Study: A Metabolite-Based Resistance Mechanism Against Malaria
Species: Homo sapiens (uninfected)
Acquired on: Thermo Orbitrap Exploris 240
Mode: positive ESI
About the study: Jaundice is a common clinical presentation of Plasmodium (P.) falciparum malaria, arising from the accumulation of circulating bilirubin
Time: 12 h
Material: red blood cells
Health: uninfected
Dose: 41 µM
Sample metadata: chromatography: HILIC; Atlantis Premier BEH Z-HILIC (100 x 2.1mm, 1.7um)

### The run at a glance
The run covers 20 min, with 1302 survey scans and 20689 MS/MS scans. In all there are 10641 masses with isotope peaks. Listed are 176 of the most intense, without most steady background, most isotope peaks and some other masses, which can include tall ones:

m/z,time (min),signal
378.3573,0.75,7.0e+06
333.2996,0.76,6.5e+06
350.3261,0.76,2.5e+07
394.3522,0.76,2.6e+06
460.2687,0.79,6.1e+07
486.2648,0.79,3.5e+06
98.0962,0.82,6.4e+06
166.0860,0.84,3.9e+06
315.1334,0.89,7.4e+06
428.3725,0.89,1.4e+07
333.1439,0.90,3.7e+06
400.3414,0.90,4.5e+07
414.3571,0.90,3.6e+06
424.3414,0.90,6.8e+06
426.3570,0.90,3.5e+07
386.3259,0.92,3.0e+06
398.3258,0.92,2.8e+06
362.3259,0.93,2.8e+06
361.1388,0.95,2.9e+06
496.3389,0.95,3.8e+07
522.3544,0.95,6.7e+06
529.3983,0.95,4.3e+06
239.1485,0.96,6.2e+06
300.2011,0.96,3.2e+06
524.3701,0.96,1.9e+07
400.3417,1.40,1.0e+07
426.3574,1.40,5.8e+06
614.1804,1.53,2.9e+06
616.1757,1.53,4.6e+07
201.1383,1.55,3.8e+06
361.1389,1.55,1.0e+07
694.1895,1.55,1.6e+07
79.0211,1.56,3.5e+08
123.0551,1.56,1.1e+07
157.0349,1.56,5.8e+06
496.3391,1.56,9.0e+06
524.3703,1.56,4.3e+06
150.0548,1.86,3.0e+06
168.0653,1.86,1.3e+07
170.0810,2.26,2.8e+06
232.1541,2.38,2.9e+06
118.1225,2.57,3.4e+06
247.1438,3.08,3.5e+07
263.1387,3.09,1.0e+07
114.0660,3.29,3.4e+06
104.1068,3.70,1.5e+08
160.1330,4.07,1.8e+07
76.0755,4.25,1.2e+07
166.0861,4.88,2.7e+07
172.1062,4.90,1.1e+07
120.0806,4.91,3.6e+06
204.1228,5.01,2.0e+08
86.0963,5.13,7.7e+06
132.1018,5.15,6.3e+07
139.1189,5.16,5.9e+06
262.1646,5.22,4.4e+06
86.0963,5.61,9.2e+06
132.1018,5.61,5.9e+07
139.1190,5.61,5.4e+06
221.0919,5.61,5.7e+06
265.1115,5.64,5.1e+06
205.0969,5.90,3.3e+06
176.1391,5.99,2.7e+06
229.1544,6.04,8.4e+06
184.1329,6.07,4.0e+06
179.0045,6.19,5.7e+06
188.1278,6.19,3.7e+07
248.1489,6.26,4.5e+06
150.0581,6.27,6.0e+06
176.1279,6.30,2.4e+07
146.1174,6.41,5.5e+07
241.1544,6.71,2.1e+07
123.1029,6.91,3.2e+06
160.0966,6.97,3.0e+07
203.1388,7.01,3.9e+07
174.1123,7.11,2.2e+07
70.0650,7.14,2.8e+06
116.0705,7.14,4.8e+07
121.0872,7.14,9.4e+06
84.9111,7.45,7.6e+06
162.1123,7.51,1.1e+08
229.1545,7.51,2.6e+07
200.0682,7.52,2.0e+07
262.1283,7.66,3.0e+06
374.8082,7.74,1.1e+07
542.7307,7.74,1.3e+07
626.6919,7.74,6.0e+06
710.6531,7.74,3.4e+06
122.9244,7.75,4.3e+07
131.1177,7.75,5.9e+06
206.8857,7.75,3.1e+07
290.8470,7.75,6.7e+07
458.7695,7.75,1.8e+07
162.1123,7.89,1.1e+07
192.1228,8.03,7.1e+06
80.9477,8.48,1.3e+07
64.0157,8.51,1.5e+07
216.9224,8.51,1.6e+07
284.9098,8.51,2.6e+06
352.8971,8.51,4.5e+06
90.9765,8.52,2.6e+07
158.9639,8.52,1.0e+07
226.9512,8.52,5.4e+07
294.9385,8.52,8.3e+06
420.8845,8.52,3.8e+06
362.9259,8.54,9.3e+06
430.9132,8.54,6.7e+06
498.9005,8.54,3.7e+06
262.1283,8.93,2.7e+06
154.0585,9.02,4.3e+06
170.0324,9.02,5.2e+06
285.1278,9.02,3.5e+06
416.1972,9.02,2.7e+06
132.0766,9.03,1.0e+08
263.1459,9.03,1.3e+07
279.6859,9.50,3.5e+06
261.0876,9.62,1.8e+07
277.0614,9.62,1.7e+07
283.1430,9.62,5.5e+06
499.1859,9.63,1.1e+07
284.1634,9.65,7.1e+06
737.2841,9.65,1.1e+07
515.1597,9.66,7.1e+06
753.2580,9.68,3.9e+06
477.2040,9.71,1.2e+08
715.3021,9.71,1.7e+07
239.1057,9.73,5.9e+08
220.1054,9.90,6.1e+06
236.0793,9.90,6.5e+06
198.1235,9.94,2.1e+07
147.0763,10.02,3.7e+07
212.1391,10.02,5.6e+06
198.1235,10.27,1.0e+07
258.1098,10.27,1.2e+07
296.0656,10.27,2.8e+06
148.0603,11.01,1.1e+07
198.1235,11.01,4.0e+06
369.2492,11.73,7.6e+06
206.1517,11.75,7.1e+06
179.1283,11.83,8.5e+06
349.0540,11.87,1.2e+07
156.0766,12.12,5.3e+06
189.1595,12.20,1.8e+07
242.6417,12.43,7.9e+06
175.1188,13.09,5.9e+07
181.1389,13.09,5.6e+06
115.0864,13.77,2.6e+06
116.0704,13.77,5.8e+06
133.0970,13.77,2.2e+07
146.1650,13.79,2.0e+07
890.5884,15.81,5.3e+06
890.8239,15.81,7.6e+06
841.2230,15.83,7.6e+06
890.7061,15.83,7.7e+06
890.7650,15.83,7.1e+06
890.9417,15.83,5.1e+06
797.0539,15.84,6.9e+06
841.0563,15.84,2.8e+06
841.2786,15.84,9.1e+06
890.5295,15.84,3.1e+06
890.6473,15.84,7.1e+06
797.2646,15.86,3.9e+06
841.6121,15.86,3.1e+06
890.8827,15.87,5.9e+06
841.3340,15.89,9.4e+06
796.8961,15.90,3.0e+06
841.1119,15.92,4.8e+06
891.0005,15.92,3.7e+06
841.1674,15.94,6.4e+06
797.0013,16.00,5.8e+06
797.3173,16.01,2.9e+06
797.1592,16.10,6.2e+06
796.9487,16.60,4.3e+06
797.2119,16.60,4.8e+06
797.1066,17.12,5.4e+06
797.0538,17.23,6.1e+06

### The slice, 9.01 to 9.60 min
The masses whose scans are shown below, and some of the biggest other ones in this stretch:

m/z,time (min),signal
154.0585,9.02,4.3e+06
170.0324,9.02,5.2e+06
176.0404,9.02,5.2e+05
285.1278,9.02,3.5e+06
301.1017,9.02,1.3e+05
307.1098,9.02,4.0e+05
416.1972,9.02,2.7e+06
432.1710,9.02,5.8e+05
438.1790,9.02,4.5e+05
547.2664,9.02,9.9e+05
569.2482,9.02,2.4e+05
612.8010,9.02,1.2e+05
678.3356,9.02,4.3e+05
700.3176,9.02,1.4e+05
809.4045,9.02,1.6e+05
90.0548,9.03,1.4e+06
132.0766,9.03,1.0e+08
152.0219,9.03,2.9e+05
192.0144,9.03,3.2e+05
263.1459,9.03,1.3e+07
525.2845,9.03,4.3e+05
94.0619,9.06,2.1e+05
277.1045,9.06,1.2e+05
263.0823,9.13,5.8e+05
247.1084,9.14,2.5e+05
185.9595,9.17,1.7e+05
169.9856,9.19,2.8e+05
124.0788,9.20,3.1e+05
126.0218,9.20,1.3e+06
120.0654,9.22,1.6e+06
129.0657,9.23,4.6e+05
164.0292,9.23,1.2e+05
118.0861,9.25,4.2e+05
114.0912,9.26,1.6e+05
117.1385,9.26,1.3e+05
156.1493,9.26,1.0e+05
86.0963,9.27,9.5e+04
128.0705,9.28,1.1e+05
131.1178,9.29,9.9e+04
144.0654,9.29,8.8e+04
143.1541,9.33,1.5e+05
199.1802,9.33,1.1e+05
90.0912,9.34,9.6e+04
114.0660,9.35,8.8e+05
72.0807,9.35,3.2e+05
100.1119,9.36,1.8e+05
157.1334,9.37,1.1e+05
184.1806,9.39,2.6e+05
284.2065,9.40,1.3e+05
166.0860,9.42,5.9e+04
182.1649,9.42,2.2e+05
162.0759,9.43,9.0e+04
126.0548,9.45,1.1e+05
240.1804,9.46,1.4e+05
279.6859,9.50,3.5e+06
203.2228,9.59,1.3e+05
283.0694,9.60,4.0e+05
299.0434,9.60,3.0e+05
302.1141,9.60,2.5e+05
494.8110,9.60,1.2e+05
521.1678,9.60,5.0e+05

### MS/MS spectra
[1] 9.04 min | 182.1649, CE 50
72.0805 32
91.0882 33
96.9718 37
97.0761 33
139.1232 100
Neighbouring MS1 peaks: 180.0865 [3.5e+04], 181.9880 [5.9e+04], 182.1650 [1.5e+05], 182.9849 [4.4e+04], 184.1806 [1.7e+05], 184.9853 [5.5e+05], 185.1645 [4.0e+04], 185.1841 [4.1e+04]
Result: C10H20N3+; most likely C10H19N3 as [M+H]+. No structure assigned. Estimated probability 0.84.
Fragment ions: 139.1232 C8H15N2+ | 97.0761 C5H9N2+ | 72.0805 C4H10N+

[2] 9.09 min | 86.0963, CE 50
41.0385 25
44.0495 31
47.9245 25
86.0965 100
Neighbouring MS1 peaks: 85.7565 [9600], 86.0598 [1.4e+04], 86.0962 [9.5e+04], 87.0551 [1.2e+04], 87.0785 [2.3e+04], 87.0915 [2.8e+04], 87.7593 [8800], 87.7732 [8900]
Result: C5H12N+; most likely C5H11N as [M+H]+. No structure assigned. Estimated probability 0.83.
Candidates for C5H11N [M+H]+, with the chance of each: 0.17 Piperidine, C1CCNCC1 | 0.83 not listed
Fragment ions: 86.0965 precursor | 44.0495 C2H6N+ | 41.0385 C3H5+

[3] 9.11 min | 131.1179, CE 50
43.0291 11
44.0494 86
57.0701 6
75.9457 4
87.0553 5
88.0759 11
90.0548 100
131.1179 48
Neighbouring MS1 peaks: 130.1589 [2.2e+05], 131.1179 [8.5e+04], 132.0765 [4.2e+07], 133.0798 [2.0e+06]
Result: The ion is C6H15N2O+. Estimated probability 0.98.
Fragment ions: 131.1179 precursor | 88.0759 C4H10NO+ | 87.0553 C3H7N2O+ | 57.0701 C4H9+ | 44.0494 C2H6N+

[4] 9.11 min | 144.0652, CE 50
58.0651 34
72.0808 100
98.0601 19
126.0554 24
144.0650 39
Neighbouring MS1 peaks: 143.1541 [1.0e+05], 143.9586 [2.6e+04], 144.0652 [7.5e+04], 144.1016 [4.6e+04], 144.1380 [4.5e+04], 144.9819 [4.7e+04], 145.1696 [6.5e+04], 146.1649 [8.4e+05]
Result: C6H10NO3+; most likely C6H9NO3 as [M+H]+. No structure assigned. Estimated probability 0.86. The spectrum may be mixed.
Candidates for C6H9NO3 [M+H]+, with the chance of each: 0.23 Trimethadione, CN1C(=O)OC(C)(C)C1=O | 0.77 not listed
Fragment ions: 144.0650 precursor | 126.0554 C6H8NO2+ | 98.0601 C5H8NO+ | 72.0808 C4H10N+ | 58.0651 C3H8N+

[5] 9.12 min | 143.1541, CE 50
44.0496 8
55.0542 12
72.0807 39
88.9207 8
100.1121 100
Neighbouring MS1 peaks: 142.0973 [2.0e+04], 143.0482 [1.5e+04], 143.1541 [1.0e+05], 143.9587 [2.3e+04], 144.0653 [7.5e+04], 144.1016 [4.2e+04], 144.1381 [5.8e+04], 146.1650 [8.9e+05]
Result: The ion is C8H19N2+. Estimated probability 1.00.
Fragment ions: 100.1121 C6H14N+ | 72.0807 C4H10N+ | 55.0542 C4H7+ | 44.0496 C2H6N+

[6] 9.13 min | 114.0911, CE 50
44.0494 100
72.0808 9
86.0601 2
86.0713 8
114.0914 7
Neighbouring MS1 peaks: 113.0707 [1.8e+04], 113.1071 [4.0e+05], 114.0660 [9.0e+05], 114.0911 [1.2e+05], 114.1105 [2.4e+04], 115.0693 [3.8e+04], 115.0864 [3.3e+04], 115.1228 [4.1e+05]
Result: The ion is C6H12NO+. Estimated probability 0.97.
Fragment ions: 114.0914 precursor | 72.0808 C4H10N+ | 44.0494 C2H6N+

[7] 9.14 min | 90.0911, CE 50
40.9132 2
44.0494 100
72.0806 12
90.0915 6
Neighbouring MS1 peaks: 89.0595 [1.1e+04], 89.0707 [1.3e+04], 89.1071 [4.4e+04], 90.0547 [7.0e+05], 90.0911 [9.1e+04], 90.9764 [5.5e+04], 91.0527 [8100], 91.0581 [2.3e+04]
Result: C4H12NO+; most likely C4H11NO as [M+H]+. No structure assigned. Estimated probability 0.89. The spectrum may be mixed.
Candidates for C4H11NO [M+H]+, with the chance of each: 0.41 Dimethylethanolamine, CN(C)CCO | 0.05 2-(ethylamino)ethanol, CCNCCO | 0.54 not listed
Fragment ions: 90.0915 precursor | 72.0806 C4H10N+ | 44.0494 C2H6N+

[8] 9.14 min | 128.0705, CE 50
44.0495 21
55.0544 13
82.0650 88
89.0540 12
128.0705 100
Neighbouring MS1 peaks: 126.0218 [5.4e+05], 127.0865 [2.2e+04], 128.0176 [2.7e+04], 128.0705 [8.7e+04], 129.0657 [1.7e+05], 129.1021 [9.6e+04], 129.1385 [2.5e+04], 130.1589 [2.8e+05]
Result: C6H10NO2+; most likely C6H9NO2 as [M+H]+. No structure assigned. Estimated probability 0.79.
Candidates for C6H9NO2 [M+H]+, with the chance of each: 0.10 4-Methylene-proline, C=C1CNC(C(=O)O)C1 | 0.05 2,3,4,5-tetrahydropyridine-2-carboxylic acid, O=C(O)C1CCCC=N1 | 0.85 not listed
Fragment ions: 128.0705 precursor | 82.0650 C5H8N+ | 55.0544 C4H7+ | 44.0495 C2H6N+

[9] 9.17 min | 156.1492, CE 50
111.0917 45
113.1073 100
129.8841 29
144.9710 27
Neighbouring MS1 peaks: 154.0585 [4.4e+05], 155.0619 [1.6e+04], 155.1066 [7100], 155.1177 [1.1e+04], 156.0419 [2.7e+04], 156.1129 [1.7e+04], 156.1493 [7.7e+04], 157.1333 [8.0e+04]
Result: C8H18N3+; most likely C8H17N3 as [M+H]+. No structure assigned. Estimated probability 0.82.
Candidates for C8H17N3 [M+H]+, with the chance of each: 0.37 1-Ethyl-3-(3-dimethylaminopropyl)carbodiimide, CCN=C=NCCCN(C)C | 0.63 not listed
Fragment ions: 113.1073 C6H13N2+ | 111.0917 C6H11N2+

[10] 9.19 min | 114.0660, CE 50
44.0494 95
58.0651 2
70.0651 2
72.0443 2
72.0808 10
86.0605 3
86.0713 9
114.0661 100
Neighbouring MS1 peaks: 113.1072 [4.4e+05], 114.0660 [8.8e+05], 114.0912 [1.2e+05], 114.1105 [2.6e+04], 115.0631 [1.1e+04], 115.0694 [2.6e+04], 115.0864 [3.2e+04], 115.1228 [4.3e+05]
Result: Likely Creatinine, CN1CC(=O)NC1=N (C4H7N3O, [M+H]+). Estimated probability 0.87.
Candidates for C4H7N3O [M+H]+, with the chance of each: 0.87 Creatinine, CN1CC(=O)NC1=N | 0.13 not listed
Fragment ions: 114.0661 precursor | 86.0713 C3H8N3+ | 44.0494 C2H6N+

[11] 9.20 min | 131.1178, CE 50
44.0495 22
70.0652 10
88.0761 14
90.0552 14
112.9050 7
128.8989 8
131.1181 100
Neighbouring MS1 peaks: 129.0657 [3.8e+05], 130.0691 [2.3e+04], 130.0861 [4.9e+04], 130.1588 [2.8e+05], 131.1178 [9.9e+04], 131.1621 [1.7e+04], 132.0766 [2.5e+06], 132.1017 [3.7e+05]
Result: C6H15N2O+; most likely C6H14N2O as [M+H]+. No structure assigned. Estimated probability 0.73.
Fragment ions: 131.1181 precursor | 88.0761 C4H10NO+ | 70.0652 C4H8N+ | 44.0495 C2H6N+

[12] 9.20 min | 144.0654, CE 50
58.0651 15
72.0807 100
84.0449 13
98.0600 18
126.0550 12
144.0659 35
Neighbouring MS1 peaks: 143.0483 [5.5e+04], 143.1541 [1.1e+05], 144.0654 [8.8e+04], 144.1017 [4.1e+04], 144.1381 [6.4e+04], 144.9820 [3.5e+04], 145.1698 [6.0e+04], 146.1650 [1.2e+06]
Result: C6H10NO3+; most likely C6H9NO3 as [M+H]+. No structure assigned. Estimated probability 0.85. The spectrum may be mixed.
Candidates for C6H9NO3 [M+H]+, with the chance of each: 0.23 Trimethadione, CN1C(=O)OC(C)(C)C1=O | 0.77 not listed
Fragment ions: 144.0659 precursor | 126.0550 C6H8NO2+ | 98.0600 C5H8NO+ | 84.0449 C4H6NO+ | 72.0807 C4H10N+ | 58.0651 C3H8N+

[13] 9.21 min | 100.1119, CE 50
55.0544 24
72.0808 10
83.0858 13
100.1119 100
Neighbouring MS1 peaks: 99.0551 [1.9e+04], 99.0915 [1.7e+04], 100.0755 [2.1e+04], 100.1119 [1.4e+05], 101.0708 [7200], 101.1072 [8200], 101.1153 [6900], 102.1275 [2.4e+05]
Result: C6H14N+; most likely C6H13N as [M+H]+. No structure assigned. Estimated probability 0.88.
Candidates for C6H13N [M+H]+, with the chance of each: 0.12 Cyclohexylamine, NC1CCCCC1 | 0.04 2,2,3,3-tetramethylaziridine, CC1(C)NC1(C)C | 0.84 not listed
Fragment ions: 100.1119 precursor | 83.0858 C6H11+ | 72.0808 C4H10N+ | 55.0544 C4H7+

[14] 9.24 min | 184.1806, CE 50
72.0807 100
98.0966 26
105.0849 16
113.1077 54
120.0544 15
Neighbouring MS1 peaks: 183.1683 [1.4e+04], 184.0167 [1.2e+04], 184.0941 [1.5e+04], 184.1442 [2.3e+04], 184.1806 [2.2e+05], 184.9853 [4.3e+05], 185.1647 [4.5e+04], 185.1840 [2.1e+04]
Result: C10H22N3+; most likely C10H21N3 as [M+H]+. No structure assigned. Estimated probability 0.79.
Fragment ions: 113.1077 C6H13N2+ | 98.0966 C6H12N+ | 72.0807 C4H10N+

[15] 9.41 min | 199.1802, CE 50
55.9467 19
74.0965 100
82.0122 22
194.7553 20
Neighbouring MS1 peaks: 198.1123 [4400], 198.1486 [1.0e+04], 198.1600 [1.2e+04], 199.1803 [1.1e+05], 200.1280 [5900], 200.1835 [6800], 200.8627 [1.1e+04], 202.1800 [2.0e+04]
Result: C11H23N2O+; most likely C11H22N2O as [M+H]+. No structure assigned. Estimated probability 0.79.
Fragment ions: 74.0965 C4H12N+

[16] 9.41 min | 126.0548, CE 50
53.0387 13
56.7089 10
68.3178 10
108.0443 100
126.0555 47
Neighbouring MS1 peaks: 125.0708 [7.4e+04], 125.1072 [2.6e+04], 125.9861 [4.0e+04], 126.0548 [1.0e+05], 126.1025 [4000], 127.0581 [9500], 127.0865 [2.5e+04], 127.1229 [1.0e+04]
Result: C6H8NO2+; most likely C6H7NO2 as [M+H]+. No structure assigned. Estimated probability 0.76.
Fragment ions: 126.0555 precursor | 108.0443 C6H6NO+ | 53.0387 C4H5+

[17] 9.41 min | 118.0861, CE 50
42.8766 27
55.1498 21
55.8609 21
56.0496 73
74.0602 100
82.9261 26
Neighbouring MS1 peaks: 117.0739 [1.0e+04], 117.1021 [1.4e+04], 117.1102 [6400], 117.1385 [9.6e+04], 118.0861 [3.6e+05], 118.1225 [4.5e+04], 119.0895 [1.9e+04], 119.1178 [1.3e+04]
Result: The ion is C5H12NO2+. Estimated probability 1.00.
Fragment ions: 74.0602 C3H8NO+ | 56.0496 C3H6N+

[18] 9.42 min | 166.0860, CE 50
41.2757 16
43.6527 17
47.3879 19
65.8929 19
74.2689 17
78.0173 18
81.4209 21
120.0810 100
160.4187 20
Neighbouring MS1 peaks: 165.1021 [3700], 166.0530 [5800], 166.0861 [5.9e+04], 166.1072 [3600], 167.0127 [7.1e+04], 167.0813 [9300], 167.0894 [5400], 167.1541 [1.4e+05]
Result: C9H12NO2+; most likely C9H11NO2 as [M+H]+. No structure assigned. Much of the strong signal is not assigned to this ion.

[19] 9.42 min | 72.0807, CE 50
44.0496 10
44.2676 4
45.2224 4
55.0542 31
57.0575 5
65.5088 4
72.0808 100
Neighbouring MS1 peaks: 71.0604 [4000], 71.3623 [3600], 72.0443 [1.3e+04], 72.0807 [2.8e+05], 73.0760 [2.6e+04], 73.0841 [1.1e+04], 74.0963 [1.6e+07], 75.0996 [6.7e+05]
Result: C4H10N+; most likely C4H9N as [M+H]+. No structure assigned. Estimated probability 0.91.
Candidates, with the chance of each: 0.21 Pyrrolidine, C1CCNC1 as [M+H]+ | 0.05 1-amino-2-methylpropan-2-ol, CC(C)(O)CN as [M+H-H2O]+ | 0.74 not listed
Fragment ions: 72.0808 precursor | 55.0542 C4H7+ | 44.0496 C2H6N+

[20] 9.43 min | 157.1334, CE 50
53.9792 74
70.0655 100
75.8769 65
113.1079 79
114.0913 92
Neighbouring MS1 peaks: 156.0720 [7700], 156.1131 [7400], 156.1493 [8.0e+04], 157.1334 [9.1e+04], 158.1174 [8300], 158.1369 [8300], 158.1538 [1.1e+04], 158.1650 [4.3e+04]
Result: C8H17N2O+; most likely C8H16N2O as [M+H]+. No structure assigned. Estimated probability 0.86.
Fragment ions: 114.0913 C6H12NO+ | 113.1079 C6H13N2+ | 70.0655 C4H8N+

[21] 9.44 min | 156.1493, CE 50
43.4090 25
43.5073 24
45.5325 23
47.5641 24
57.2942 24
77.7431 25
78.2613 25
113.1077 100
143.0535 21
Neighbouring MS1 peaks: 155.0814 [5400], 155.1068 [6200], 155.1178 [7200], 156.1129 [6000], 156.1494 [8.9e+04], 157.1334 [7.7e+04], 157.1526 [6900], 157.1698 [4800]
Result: The ion is C8H18N3+. A better scan would help confirm this. Much of the strong signal is not assigned to this ion.

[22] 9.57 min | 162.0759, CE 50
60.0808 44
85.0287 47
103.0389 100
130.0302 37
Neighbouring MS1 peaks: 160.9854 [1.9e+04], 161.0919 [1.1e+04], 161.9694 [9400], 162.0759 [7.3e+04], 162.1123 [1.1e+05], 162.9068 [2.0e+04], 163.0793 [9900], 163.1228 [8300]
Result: C6H12NO4+; most likely C6H11NO4 as [M+H]+. No structure assigned. Estimated probability 0.75. The spectrum may be mixed.
Fragment ions: 103.0389 C4H7O3+ | 85.0287 C4H5O2+ | 60.0808 C3H10N+

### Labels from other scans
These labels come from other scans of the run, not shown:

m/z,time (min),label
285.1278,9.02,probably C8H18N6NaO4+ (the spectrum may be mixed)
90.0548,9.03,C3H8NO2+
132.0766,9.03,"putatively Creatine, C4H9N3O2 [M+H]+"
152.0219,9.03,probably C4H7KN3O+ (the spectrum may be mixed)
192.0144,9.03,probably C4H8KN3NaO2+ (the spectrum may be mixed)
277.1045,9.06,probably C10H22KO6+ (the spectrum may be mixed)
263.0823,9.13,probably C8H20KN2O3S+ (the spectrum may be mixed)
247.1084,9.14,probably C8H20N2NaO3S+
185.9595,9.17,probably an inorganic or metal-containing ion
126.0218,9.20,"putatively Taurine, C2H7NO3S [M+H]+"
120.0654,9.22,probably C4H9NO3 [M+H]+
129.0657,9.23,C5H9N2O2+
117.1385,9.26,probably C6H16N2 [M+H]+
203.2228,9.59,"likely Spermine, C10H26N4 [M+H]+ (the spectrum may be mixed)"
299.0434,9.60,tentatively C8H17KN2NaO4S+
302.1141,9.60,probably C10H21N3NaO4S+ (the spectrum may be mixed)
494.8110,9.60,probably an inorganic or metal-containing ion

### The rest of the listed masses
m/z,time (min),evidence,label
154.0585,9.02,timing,probably [M+Na]+ of the molecule that gives 132.0766 (putatively Creatine)
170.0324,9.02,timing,probably [M+K]+ of the molecule that gives 132.0766 (putatively Creatine)
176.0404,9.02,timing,probably [M+2Na-H]+ of the molecule that gives 132.0766 (putatively Creatine)
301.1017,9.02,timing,probably [2M+K]+ of the molecule that gives 132.0766 (putatively Creatine)
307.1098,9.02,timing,probably [M+2Na-H]+ of the molecule that gives 285.1278 (C8H18N6O4)
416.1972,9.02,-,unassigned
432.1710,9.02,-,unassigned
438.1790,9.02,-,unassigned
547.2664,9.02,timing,probably [2M+Na]+ of the molecule that gives 285.1278 (C8H18N6O4)
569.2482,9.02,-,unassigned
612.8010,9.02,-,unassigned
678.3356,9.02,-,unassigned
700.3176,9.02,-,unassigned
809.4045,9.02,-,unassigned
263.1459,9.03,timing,probably [2M+H]+ of the molecule that gives 132.0766 (putatively Creatine)
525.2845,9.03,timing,probably [2M+H]+ of the molecule that gives 285.1278 (C8H18N6O4)
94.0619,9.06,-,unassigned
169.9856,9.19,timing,probably [M+2Na-H]+ of the molecule that gives 126.0218 (putatively Taurine)
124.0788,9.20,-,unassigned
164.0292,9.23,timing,probably [M+2Na-H]+ of the molecule that gives 120.0654 (C4H9NO3)
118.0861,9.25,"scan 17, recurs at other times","C5H12NO2+ (perhaps background, or a peak's tail)"
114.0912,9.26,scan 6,C6H12NO+
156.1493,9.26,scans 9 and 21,probably C8H17N3 [M+H]+
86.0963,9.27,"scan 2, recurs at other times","probably C5H11N [M+H]+ (perhaps background, or a peak's tail)"
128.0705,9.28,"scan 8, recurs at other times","probably C6H9NO2 [M+H]+ (perhaps background, or a peak's tail)"
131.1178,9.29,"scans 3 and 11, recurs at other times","probably C6H14N2O [M+H]+ (perhaps background, or a peak's tail)"
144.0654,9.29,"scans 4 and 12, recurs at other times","probably C6H9NO3 [M+H]+ (the spectrum may be mixed) (perhaps background, or a peak's tail)"
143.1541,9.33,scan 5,C8H19N2+
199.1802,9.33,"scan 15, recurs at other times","probably C11H22N2O [M+H]+ (perhaps background, or a peak's tail)"
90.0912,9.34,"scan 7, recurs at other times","probably C4H11NO [M+H]+ (the spectrum may be mixed) (perhaps background, or a peak's tail)"
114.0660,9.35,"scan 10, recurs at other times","likely Creatinine, C4H7N3O [M+H]+ (perhaps background, or a peak's tail)"
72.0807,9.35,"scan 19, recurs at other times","probably C4H9N [M+H]+ (perhaps background, or a peak's tail)"
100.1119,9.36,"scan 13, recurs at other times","probably C6H13N [M+H]+ (perhaps background, or a peak's tail)"
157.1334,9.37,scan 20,probably C8H16N2O [M+H]+
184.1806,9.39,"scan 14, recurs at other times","probably C10H21N3 [M+H]+ (perhaps background, or a peak's tail)"
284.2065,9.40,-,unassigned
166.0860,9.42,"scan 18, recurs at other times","probably C9H11NO2 [M+H]+ (the spectrum may be mixed) (perhaps background, or a peak's tail)"
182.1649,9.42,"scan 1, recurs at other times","probably C10H19N3 [M+H]+ (perhaps background, or a peak's tail)"
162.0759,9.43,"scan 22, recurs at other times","probably C6H11NO4 [M+H]+ (the spectrum may be mixed) (perhaps background, or a peak's tail)"
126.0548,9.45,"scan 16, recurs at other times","probably C6H7NO2 [M+H]+ (perhaps background, or a peak's tail)"
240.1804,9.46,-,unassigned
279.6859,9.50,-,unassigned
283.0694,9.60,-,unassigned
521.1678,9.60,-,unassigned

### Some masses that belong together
- At 9.02 min, 4 masses probably come from one molecule, C8H18N6O4: 285.1278 [M+Na]+, 307.1098 [M+2Na-H]+, 525.2845 [2M+H]+ and 547.2664 [2M+Na]+.
- At 9.03 min, 6 masses probably come from one molecule, putatively Creatine (C4H9N3O2): 132.0766 [M+H]+, 154.0585 [M+Na]+, 170.0324 [M+K]+, 176.0404 [M+2Na-H]+, 263.1459 [2M+H]+ and 301.1017 [2M+K]+.
- At 9.20 min, 2 masses probably come from one molecule, putatively Taurine (C2H7NO3S): 126.0218 [M+H]+ and 169.9856 [M+2Na-H]+.
- At 9.22 min, 2 masses probably come from one molecule, C4H9NO3: 120.0654 [M+H]+ and 164.0292 [M+2Na-H]+.